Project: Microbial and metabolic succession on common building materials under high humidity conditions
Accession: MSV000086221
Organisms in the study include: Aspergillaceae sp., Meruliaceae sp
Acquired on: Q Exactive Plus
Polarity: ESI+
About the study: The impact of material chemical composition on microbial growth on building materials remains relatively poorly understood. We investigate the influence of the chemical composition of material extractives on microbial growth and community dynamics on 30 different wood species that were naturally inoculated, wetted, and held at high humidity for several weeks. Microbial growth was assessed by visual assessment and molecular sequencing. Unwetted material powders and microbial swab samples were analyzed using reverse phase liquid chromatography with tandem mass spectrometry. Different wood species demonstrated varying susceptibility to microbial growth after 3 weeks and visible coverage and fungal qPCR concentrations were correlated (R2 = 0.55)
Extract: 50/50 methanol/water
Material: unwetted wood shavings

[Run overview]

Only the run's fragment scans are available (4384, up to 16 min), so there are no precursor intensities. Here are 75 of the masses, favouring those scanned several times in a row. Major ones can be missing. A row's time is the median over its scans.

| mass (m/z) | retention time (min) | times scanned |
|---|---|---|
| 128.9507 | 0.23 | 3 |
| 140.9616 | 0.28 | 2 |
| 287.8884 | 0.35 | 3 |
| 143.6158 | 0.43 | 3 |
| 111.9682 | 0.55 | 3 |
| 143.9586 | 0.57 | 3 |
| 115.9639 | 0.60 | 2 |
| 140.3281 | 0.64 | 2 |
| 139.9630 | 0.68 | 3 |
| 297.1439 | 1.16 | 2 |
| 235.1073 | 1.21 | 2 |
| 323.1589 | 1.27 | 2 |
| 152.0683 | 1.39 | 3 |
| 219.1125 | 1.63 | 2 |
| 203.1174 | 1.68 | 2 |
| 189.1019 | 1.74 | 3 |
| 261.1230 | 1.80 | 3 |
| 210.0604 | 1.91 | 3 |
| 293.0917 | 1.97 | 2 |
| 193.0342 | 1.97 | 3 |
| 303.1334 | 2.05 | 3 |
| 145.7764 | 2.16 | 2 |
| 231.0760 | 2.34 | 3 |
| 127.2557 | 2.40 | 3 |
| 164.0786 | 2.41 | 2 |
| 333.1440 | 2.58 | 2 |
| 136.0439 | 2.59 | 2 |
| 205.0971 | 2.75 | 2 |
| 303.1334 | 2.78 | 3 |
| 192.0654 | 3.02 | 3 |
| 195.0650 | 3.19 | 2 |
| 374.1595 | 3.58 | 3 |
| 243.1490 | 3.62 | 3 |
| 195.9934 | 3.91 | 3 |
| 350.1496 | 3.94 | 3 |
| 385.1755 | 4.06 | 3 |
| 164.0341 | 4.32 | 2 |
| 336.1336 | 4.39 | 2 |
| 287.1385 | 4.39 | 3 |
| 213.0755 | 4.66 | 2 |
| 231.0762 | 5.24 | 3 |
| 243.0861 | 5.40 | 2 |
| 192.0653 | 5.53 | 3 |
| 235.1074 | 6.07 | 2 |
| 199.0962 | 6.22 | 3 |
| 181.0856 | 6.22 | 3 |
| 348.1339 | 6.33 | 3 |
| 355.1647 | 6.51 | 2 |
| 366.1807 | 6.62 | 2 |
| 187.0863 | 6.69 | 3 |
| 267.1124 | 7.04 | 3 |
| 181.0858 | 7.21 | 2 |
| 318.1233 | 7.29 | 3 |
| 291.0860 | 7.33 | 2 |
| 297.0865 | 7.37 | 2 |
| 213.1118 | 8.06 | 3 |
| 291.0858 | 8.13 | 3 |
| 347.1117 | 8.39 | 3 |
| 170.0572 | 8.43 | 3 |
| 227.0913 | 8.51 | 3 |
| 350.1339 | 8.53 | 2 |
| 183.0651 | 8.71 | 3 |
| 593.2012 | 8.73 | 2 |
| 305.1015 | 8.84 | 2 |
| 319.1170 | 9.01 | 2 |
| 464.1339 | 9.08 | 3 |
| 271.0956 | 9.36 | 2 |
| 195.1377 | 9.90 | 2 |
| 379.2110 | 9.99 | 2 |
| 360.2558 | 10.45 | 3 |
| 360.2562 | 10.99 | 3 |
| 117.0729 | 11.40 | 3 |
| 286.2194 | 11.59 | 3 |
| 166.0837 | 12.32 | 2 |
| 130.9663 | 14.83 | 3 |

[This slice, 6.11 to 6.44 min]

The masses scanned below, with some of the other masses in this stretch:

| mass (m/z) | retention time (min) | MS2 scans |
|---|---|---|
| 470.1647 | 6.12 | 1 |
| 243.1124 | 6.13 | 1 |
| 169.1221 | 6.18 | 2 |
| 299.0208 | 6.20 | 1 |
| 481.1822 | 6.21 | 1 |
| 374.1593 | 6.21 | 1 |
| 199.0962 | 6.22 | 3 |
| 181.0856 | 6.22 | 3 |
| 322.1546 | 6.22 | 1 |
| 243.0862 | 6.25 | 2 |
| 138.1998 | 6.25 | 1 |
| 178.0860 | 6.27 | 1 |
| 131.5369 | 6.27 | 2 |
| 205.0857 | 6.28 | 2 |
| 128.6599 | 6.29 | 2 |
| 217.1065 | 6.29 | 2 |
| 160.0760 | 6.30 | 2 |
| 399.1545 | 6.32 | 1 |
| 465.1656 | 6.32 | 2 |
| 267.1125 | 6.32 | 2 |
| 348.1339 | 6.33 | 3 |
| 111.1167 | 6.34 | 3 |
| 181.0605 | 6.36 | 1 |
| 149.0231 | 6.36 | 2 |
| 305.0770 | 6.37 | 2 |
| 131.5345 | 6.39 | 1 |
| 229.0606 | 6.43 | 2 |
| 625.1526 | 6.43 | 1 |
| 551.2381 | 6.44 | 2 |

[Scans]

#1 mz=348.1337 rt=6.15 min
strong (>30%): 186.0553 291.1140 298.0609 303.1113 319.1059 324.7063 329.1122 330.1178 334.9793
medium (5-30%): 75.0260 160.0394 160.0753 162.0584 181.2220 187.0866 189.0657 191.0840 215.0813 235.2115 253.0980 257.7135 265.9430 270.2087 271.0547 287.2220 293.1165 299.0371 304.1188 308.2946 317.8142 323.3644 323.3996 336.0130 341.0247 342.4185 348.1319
C20H18N3O3+; most likely C20H17N3O3 as [M+H]+. No structure assigned. Some main peaks are unassigned, so the spectrum may be mixed.

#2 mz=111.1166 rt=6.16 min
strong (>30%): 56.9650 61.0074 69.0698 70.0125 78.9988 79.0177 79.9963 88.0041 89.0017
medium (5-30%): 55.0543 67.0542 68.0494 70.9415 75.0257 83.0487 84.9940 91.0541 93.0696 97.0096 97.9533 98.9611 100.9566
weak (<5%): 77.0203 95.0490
Tentative composition C8H15+. May be an in-source fragment. Some main peaks are unassigned, so the spectrum may be mixed.

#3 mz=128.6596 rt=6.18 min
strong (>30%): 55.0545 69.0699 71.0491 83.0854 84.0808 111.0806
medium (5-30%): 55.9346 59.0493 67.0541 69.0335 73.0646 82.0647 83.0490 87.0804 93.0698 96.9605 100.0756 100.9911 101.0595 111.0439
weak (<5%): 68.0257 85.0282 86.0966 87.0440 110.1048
No confident formula. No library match.

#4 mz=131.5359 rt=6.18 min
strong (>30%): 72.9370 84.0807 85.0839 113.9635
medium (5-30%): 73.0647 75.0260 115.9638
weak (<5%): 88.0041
No confident formula. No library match.

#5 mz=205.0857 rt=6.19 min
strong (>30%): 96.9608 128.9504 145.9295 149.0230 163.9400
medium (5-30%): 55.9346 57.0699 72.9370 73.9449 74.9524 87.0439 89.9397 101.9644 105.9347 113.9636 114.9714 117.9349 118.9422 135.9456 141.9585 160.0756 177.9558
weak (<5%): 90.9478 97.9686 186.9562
Tentatively Monobutyl phthalate, CCCCOC(=O)c1ccccc1C(=O)O or a related isomer (C12H14O4, [M+H-H2O]+). Some main peaks are unassigned, so the spectrum may be mixed.

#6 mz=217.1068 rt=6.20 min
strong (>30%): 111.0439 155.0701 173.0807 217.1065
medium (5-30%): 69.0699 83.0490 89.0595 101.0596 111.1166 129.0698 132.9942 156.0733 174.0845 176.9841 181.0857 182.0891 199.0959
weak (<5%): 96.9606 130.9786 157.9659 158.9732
Composition C10H17O5+; not identified further.
Peaks: 217.1065 = C10H17O5+ (precursor); 199.0959 = C10H15O4+ loss of H2O; 181.0857 = C10H13O3+ loss of 2 H2O; 173.0807 = C8H13O4+ loss of C2H4O; 155.0701 = C8H11O3+ loss of C2H6O2; 111.1166 = C8H15+; 111.0439 = C6H7O2+; 101.0596 = C5H9O2+; 89.0595 = C4H9O2+; 83.0490 = C5H7O+; 69.0699 = C5H9+

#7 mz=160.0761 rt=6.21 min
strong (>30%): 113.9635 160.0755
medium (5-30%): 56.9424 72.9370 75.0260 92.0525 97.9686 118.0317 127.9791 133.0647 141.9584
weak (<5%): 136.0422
Tentative composition C10H10NO+. Another ion of the same compound would help confirm this. Some main peaks are unassigned, so the spectrum may be mixed.

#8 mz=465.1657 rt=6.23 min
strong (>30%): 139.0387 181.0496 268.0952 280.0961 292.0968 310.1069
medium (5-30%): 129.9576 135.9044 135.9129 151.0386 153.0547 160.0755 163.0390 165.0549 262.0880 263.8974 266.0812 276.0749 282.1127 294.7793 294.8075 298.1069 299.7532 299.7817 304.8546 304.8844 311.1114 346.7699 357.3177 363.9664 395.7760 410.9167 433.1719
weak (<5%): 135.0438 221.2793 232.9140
Tentative composition C25H25N2O7+.
Peaks: 310.1069 = C18H16NO4+; 298.1069 = C17H16NO4+; 292.0968 = C18H14NO3+; 282.1127 = C17H16NO3+; 280.0961 = C17H14NO3+; 268.0952 = C16H14NO3+; 266.0812 = C16H12NO3+; 181.0496 = C9H9O4+; 165.0549 = C9H9O3+; 163.0390 = C9H7O3+; 160.0755 = C10H10NO+; 153.0547 = C8H9O3+; 151.0386 = C8H7O3+; 139.0387 = C7H7O3+; 135.0438 = C8H7O2+

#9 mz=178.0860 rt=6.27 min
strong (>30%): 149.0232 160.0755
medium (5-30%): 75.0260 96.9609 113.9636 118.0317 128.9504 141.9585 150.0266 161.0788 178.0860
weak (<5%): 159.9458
C10H12NO2+; most likely C10H11NO2 as [M+H]+. No structure assigned.
Candidates for C10H11NO2 [M+H]+, with the chance of each: 5-Hydroxytryptophol, OCCc1c[nH]c2ccc(O)cc12 0.06; 3-hydroxy-2,3-dimethylisoindol-1-one, CN1C(=O)c2ccccc2C1(C)O 0.03; 3-hydroxy-2-methyl-3,4-dihydroisoquinolin-1-one, CN1C(=O)c2ccccc2CC1O 0.03; none of these 0.88
Peaks: 178.0860 = C10H12NO2+ (precursor); 160.0755 = C10H10NO+ loss of H2O

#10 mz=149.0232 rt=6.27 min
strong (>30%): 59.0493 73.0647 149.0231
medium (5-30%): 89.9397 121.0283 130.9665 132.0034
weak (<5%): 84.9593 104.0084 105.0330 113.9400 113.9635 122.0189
Tentative composition C8H5O3+. May be an in-source fragment.

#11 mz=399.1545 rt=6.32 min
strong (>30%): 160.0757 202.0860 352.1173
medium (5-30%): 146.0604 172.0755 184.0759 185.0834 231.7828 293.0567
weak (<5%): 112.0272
Tentative composition C21H23N2O6+.
Peaks: 352.1173 = C20H18NO5+ loss of CH5NO; 202.0860 = C12H12NO2+; 184.0759 = C12H10NO+; 172.0755 = C11H10NO+; 160.0757 = C10H10NO+; 146.0604 = C9H8NO+

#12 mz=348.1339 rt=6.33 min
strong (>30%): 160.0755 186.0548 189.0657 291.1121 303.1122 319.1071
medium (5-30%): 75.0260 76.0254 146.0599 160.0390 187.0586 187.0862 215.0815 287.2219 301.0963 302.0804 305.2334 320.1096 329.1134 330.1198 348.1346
Tentative composition C20H18N3O3+.
Peaks: 348.1346 = C20H18N3O3+ (precursor); 319.1071 = C19H15N2O3+ loss of CH3N; 303.1122 = C19H15N2O2+ loss of CH3NO; 302.0804 = C19H12NO3+ loss of CH6N2; 301.0963 = C19H13N2O2+ loss of CH5NO; 291.1121 = C18H15N2O2+ loss of C2H3NO; 215.0815 = C12H11N2O2+; 189.0657 = C10H9N2O2+; 187.0862 = C11H11N2O+; 186.0548 = C11H8NO2+; 160.0755 = C10H10NO+; 160.0390 = C9H6NO2+; 146.0599 = C9H8NO+

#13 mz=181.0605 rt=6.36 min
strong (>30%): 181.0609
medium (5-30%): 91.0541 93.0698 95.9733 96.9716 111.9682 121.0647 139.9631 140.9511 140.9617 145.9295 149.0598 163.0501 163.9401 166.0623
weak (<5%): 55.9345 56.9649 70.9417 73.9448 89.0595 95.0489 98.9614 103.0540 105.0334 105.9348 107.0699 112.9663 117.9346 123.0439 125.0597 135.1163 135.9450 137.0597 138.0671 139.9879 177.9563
Tentative composition C8H9N2O3+.

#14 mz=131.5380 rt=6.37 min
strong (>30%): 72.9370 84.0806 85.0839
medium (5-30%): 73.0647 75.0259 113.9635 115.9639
No confident formula. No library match.

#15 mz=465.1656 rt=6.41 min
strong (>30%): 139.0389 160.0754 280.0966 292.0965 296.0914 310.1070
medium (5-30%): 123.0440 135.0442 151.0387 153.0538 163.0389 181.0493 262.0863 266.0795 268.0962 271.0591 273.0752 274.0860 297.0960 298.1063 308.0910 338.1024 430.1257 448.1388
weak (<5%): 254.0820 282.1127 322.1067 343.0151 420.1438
Tentative composition C25H25N2O7+.
Peaks: 448.1388 = C25H22NO7+ loss of NH3; 430.1257 = C25H20NO6+ loss of H2O + NH3; 420.1438 = C24H22NO6+ loss of CH3NO; 338.1024 = C19H16NO5+; 322.1067 = C19H16NO4+; 310.1070 = C18H16NO4+; 308.0910 = C18H14NO4+; 298.1063 = C17H16NO4+; 296.0914 = C17H14NO4+; 292.0965 = C18H14NO3+; 282.1127 = C17H16NO3+; 280.0966 = C17H14NO3+; 274.0860 = C18H12NO2+; 273.0752 = C15H13O5+; 271.0591 = C15H11O5+; 268.0962 = C16H14NO3+; 266.0795 = C16H12NO3+; 262.0863 = C17H12NO2+; 254.0820 = C15H12NO3+; 181.0493 = C9H9O4+; 163.0389 = C9H7O3+; 160.0754 = C10H10NO+; 153.0538 = C8H9O3+; 151.0387 = C8H7O3+; 139.0389 = C7H7O3+; 135.0442 = C8H7O2+; 123.0440 = C7H7O2+

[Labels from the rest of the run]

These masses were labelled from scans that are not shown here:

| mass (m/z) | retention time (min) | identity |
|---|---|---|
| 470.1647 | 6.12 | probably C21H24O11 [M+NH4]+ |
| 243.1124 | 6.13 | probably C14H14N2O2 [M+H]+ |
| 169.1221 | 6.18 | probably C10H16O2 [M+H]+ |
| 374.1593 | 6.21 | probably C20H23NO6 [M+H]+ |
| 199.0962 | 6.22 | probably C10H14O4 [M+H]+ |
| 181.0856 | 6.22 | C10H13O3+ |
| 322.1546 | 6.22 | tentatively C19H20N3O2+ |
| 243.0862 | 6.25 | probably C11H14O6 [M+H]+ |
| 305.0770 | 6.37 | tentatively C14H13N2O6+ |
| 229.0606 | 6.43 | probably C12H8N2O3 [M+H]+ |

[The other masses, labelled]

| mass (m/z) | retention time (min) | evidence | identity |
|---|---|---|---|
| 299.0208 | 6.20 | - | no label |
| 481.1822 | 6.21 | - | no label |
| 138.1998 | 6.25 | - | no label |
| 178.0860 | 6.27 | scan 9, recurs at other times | probably C10H11NO2 [M+H]+ (perhaps background, or a peak's tail) |
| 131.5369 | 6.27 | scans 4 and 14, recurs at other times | no label (perhaps background, or a peak's tail) |
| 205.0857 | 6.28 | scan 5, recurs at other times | tentatively Monobutyl phthalate or an isomer, C12H14O4 [M+H-H2O]+ (the spectrum may be mixed), usually a lab contaminant (perhaps background, or a peak's tail) |
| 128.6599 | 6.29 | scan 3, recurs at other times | no label (perhaps background, or a peak's tail) |
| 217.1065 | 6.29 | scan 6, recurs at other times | C10H17O5+ (perhaps background, or a peak's tail) |
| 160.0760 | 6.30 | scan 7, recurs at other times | tentatively C10H10NO+ (the spectrum may be mixed) (perhaps background, or a peak's tail) |
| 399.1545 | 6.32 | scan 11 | tentatively C21H23N2O6+ |
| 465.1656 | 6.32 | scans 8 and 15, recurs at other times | tentatively C25H25N2O7+ (perhaps background, or a peak's tail) |
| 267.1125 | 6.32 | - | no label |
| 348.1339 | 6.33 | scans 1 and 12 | probably C20H17N3O3 [M+H]+ (the spectrum may be mixed) |
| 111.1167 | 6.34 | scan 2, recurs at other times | tentatively C8H15+ (the spectrum may be mixed) (perhaps background, or a peak's tail) |
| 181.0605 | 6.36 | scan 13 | tentatively C8H9N2O3+ |
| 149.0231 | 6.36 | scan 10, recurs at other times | tentatively C8H5O3+ (perhaps background, or a peak's tail) |
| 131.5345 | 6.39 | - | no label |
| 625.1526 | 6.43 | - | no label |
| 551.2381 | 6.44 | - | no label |